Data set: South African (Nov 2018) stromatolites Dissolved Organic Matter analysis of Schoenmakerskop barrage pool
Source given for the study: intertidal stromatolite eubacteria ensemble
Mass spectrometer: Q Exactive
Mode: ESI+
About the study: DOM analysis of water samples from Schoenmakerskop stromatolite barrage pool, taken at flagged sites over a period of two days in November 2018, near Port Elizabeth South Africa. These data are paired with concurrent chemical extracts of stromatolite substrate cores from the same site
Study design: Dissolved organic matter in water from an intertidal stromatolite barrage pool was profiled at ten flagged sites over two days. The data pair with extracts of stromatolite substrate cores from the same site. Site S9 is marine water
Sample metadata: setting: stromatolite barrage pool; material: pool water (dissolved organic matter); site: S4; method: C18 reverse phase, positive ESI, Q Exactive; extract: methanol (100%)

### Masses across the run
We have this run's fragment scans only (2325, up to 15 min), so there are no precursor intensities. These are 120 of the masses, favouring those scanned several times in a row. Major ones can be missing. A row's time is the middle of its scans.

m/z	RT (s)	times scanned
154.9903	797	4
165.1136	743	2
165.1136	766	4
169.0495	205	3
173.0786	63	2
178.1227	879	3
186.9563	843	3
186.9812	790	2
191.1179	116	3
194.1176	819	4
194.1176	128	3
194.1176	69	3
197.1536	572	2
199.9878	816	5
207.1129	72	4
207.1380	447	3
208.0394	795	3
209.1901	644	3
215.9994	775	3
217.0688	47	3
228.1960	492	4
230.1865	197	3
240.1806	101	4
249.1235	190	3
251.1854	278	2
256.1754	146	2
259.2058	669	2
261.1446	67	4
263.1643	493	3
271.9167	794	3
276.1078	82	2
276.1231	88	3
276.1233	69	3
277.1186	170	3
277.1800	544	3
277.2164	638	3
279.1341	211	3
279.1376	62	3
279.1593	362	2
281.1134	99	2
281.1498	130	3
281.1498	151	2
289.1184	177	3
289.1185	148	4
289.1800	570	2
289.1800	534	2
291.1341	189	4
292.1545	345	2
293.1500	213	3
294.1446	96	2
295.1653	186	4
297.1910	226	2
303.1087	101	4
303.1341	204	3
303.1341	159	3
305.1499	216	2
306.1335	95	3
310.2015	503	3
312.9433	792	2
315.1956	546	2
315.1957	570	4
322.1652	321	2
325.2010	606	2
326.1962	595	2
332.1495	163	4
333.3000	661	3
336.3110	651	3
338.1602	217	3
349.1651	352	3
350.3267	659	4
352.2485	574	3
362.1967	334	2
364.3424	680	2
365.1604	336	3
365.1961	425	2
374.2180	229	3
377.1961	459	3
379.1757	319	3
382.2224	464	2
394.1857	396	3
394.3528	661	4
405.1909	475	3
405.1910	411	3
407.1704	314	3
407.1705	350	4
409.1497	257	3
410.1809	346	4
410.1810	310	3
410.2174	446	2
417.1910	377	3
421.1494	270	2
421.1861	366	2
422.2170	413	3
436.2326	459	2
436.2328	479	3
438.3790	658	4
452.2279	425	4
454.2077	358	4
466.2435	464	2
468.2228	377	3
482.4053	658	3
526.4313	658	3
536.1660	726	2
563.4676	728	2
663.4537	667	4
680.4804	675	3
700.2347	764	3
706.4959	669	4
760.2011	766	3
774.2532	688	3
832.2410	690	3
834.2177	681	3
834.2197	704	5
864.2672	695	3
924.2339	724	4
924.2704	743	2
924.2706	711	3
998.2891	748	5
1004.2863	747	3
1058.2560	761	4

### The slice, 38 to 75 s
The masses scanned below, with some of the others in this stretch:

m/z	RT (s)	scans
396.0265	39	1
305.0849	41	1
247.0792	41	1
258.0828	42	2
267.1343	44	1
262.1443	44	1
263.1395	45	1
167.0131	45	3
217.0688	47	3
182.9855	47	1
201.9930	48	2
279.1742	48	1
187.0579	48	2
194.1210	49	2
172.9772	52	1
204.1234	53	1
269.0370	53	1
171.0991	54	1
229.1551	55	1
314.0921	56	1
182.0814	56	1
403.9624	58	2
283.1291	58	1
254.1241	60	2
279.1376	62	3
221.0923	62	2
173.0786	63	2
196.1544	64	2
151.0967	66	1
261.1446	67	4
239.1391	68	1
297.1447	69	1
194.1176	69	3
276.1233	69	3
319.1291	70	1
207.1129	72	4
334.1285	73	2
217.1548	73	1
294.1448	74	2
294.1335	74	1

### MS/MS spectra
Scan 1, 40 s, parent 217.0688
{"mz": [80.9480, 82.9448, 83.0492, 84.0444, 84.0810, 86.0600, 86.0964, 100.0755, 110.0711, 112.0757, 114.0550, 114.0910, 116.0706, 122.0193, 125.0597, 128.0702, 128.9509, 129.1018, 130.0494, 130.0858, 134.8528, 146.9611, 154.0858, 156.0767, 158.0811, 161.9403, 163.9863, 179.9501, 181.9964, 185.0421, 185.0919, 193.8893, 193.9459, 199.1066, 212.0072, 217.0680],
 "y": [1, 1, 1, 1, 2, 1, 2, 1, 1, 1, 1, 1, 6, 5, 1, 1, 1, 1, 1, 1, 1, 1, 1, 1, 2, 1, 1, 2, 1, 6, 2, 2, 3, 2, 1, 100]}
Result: Likely inorganic or metal-containing ion. A better scan would help confirm this.

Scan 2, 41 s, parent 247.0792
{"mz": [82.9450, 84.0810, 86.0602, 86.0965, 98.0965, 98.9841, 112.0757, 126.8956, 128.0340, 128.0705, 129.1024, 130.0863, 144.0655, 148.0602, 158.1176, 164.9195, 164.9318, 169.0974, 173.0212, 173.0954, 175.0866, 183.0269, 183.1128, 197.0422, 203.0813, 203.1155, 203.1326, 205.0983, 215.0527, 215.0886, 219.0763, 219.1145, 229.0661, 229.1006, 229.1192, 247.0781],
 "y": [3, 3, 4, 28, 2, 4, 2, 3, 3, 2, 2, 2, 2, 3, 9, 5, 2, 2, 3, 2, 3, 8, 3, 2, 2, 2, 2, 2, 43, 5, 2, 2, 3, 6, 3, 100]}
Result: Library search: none. No confident formula. Mass differences fit CH4O to 215.0527. Small ions: 128.0340 C5H6NO3+, 86.0602 C4H8NO+, 84.0810 C5H10N+.

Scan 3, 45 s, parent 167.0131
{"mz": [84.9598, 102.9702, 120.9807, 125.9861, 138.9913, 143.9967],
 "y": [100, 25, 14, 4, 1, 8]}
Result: Likely inorganic or metal-containing ion.

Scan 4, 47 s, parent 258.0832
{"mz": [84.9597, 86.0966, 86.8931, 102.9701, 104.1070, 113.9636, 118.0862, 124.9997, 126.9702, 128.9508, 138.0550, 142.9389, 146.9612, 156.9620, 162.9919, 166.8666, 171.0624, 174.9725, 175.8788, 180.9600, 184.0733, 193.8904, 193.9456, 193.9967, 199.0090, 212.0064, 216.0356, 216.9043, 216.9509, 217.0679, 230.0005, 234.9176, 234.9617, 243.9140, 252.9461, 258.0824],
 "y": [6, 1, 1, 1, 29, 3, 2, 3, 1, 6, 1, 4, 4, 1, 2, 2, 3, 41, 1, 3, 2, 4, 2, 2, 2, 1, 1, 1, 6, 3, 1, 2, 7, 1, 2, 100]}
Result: Best ion formula, uncertain: C8H12N5O5+. This ion alone may not settle the call.

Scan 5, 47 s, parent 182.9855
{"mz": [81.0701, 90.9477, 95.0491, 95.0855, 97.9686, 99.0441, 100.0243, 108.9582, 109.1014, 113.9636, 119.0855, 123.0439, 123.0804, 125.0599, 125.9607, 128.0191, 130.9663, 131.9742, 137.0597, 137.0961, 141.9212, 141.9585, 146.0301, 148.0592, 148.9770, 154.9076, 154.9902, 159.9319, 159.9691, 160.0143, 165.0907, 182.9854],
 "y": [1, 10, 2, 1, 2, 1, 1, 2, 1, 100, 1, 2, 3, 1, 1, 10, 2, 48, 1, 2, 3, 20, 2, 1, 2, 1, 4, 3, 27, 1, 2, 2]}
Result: Likely iron adduct ion: FeC5H7N2O2+. A better scan would help confirm this.

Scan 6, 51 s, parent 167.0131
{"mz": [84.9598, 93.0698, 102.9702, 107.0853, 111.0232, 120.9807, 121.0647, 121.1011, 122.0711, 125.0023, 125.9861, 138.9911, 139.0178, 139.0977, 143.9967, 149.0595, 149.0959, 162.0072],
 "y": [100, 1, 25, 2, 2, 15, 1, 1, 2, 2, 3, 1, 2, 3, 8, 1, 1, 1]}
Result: Likely inorganic or metal-containing ion.

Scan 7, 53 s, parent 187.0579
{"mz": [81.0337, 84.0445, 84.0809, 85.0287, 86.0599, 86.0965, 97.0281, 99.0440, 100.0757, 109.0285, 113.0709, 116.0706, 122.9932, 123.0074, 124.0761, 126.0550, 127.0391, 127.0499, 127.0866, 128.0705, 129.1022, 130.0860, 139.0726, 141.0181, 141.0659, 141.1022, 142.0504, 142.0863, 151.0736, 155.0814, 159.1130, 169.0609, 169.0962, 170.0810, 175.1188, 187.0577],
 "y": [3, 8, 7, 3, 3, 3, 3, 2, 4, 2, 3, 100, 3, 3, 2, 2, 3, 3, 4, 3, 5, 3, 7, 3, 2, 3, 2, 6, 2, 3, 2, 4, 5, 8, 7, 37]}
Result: Best ion formula, uncertain: C6H12NaO5+. A better scan would help confirm this. Much of the strong signal is not assigned to this ion.

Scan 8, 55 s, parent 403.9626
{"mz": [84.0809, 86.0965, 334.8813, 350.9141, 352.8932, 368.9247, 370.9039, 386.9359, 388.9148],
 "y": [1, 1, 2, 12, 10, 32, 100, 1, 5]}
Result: Likely inorganic or metal-containing ion.

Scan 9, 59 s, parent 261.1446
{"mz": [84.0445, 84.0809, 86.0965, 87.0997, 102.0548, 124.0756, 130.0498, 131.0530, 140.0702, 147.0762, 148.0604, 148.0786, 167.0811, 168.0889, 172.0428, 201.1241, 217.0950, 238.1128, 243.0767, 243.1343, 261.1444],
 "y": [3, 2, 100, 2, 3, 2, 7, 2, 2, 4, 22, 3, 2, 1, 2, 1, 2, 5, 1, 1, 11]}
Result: Ion C11H21N2O5+, likely [M+H]+ of C11H20N2O5; structure open. Class: Carboxylic acids and derivatives.
Fragment ions:
- m/z 86.0965 C5H12N+
- m/z 130.0498 C5H8NO3+
- m/z 148.0604 C5H10NO4+
- m/z 261.1444 precursor
Candidates for C11H20N2O5 [M+H]+, with the chance of each:
- Isoleucylglutamate, CCC(C)C(N)C(=O)NC(CCC(=O)O)C(=O)O 0.16
- Leu-Glu, CC(C)CC(N)C(=O)NC(CCC(=O)O)C(=O)O 0.08
- not listed 0.76

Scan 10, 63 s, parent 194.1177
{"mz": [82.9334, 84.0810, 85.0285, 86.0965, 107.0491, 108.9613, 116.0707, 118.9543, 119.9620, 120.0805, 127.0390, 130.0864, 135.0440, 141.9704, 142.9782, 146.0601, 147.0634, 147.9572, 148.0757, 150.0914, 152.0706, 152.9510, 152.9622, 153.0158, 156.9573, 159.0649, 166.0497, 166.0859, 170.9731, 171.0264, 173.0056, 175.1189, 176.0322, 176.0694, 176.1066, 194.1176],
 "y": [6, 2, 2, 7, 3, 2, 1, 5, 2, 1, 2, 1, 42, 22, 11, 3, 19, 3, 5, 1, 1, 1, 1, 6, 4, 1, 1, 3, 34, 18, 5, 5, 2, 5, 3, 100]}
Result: Ion C11H16NO2+, likely [M+H]+ of C11H15NO2; structure open.

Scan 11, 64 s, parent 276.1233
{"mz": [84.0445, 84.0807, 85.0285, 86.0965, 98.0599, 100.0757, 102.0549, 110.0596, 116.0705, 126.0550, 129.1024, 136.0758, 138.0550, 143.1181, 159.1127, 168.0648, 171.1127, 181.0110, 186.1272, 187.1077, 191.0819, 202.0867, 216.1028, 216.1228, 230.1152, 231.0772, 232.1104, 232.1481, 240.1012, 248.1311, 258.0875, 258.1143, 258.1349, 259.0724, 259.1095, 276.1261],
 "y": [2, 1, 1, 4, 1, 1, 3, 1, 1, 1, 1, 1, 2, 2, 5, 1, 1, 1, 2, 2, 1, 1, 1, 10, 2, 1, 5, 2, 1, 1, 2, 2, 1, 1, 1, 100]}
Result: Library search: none. No confident formula. Mass differences fit C2H4O2 to 216.1028. Small ions: 171.1127 C8H15N2O2+, 159.1127 C7H15N2O2+, 143.1181 C7H15N2O+, 138.0550 C7H8NO2+, 136.0758 C8H10NO+, 129.1024 C6H13N2O+, 126.0550 C6H8NO2+, 116.0705 C5H10NO2+, 110.0596 C6H8NO+, 102.0549 C4H8NO2+, 100.0757 C5H10NO+, 98.0599 C5H8NO+, 86.0965 C5H12N+, 85.0285 C4H5O2+, 84.0807 C5H10N+, 84.0445 C4H6NO+. Possible markers: 86.0965 (leucine or isoleucine immonium), 84.0445 (glutamate or glutamine fragment).

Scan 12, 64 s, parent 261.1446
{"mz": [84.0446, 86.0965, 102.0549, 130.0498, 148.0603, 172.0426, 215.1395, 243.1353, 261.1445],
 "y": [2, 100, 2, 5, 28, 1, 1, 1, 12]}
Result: Likely Leu-Glu, CC(C)CC(N)C(=O)NC(CCC(=O)O)C(=O)O or a close isomer (C11H20N2O5, [M+H]+). Class: Carboxylic acids and derivatives.
Fragment ions:
- m/z 86.0965 C5H12N+
- m/z 130.0498 C5H8NO3+
- m/z 148.0603 C5H10NO4+
- m/z 261.1445 precursor

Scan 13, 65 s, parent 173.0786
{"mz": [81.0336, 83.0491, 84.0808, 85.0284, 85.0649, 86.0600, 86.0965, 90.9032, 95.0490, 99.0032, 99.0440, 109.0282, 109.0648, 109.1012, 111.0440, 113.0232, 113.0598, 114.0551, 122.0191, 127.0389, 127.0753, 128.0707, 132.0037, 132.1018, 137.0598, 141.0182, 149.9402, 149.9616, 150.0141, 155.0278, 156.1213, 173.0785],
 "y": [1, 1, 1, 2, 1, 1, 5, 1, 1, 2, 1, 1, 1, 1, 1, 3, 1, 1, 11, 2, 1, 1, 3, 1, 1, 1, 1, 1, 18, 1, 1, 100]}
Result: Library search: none. No confident formula. Small ions: 127.0389 C6H7O3+, 113.0232 C5H5O3+, 99.0440 C5H7O2+.

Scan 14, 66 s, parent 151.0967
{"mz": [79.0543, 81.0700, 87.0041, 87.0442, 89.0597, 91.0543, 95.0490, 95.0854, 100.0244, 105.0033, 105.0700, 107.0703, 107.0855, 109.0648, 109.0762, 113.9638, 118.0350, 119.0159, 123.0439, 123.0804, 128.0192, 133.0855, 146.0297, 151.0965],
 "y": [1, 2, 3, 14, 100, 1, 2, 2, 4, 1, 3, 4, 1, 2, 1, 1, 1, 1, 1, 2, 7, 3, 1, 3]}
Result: [M+H]+ of C6H14O4, probably Triethylene glycol, OCCOCCOCCO. Class: Organooxygen compounds.
Fragment ions:
- m/z 87.0442 C4H7O2+
- m/z 89.0597 C4H9O2+ loss of C2H6O2
- m/z 107.0703 C4H11O3+ loss of C2H4O
- m/z 151.0965 precursor
Candidates for C6H14O4 [M+H]+, with the chance of each:
- Triethylene glycol, OCCOCCOCCO 0.80
- not listed 0.20

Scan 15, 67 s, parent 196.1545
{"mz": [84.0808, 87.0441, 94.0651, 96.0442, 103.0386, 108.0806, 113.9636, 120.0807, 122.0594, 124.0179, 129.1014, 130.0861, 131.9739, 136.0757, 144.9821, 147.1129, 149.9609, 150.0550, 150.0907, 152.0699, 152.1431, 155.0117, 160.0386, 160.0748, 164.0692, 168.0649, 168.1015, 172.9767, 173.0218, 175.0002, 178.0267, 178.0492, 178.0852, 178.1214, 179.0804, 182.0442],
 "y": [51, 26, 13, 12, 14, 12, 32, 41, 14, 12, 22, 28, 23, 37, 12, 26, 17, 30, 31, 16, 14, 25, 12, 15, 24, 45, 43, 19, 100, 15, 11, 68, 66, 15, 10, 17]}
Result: Best ion formula, uncertain: C8H22NO4+. A better scan would help confirm this.

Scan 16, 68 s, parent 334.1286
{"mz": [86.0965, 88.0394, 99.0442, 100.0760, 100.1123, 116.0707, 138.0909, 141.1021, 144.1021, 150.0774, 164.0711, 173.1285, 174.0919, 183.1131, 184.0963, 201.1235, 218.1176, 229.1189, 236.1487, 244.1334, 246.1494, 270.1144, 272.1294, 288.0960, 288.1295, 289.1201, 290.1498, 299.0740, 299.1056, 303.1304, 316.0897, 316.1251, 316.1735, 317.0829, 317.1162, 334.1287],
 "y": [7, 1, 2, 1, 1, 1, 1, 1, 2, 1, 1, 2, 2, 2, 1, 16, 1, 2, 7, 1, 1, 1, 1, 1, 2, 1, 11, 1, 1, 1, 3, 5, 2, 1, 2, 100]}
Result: Best ion formula, uncertain: C17H20NO6+. A better scan would help confirm this.

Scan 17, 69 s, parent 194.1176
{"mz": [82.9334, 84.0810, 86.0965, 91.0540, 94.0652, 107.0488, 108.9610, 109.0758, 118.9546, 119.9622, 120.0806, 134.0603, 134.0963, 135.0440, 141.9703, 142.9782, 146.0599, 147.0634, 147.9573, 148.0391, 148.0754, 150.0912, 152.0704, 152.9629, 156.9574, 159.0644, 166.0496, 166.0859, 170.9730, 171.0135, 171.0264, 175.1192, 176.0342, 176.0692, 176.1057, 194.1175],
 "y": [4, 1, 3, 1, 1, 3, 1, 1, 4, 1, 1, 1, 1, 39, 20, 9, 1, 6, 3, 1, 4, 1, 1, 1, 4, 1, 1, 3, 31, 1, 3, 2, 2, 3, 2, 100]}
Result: The ion is C11H16NO2+. A better scan would help confirm this.

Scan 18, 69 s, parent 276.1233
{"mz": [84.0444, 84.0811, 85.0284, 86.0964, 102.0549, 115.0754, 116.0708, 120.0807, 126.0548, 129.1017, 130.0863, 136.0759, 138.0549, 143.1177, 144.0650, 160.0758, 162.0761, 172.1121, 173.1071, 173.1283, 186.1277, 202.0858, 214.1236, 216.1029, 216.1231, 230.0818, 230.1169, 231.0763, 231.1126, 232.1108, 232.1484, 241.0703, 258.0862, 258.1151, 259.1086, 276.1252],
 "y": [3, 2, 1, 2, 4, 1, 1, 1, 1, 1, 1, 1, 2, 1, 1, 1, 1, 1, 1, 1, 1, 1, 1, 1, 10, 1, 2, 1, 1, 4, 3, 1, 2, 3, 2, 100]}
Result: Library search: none. No confident formula. Mass differences fit CH2O2 to 230.1169, C2H4O2 to 216.1029. Small ions: 173.1283 C8H17N2O2+, 173.1071 C11H13N2+, 172.1121 C12H14N+, 143.1177 C7H15N2O+, 138.0549 C7H8NO2+, 136.0759 C8H10NO+, 130.0863 C6H12NO2+, 129.1017 C6H13N2O+, 126.0548 C6H8NO2+, 120.0807 C8H10N+, 116.0708 C5H10NO2+, 115.0754 C6H11O2+, 102.0549 C4H8NO2+, 86.0964 C5H12N+, 85.0284 C4H5O2+, 84.0811 C5H10N+, 84.0444 C4H6NO+. Possible markers: 86.0964 (leucine or isoleucine immonium), 84.0811 (lysine or pipecolate immonium), 84.0444 (glutamate or glutamine fragment).

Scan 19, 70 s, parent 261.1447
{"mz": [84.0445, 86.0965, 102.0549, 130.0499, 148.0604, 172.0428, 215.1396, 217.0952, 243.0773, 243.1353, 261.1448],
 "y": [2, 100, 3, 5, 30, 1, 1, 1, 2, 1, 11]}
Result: Likely Leu-Glu, CC(C)CC(N)C(=O)NC(CCC(=O)O)C(=O)O or a close isomer (C11H20N2O5, [M+H]+). Class: Carboxylic acids and derivatives.
Fragment ions:
- m/z 86.0965 C5H12N+
- m/z 130.0499 C5H8NO3+
- m/z 148.0604 C5H10NO4+
- m/z 261.1448 precursor

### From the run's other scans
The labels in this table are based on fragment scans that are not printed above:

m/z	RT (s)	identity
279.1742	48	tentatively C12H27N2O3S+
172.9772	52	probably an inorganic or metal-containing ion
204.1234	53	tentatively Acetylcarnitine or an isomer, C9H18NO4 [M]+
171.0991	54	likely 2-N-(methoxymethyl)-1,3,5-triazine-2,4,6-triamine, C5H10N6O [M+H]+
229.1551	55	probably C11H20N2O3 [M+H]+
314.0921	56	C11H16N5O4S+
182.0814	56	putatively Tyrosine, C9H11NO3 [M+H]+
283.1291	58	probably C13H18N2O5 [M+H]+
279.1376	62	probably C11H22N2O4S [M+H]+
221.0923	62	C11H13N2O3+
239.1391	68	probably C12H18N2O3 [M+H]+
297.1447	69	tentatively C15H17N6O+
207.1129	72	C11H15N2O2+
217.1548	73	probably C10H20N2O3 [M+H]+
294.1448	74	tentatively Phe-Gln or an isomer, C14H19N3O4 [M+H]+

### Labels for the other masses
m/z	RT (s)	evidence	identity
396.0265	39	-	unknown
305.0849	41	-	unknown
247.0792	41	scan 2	unknown
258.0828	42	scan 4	tentatively C8H12N5O5+
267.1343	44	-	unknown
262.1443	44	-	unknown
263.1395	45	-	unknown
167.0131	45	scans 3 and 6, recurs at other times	probably an inorganic or metal-containing ion (perhaps background, or a peak's tail)
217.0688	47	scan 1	probably an inorganic or metal-containing ion
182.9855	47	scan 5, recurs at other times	probably an iron adduct ion (perhaps background, or a peak's tail)
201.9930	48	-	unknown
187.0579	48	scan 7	tentatively C6H12NaO5+ (the spectrum may be mixed)
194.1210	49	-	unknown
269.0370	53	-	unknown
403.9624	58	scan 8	probably an inorganic or metal-containing ion
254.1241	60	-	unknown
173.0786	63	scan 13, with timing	probably [M+Na]+ of the molecule that gives 151.0967 (likely Triethylene glycol), usually a lab contaminant
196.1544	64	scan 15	tentatively C8H22NO4+
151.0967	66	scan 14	likely Triethylene glycol, C6H14O4 [M+H]+, usually a lab contaminant
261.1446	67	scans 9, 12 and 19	likely Leu-Glu or an isomer, C11H20N2O5 [M+H]+
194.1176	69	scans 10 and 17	probably C11H15NO2 [M+H]+
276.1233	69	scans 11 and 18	unknown
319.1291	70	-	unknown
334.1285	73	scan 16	tentatively C17H20NO6+
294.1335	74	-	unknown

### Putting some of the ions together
- At 66 s, 2 masses probably come from one molecule, likely Triethylene glycol (C6H14O4), usually a lab contaminant: 151.0967 [M+H]+ and 173.0786 [M+Na]+.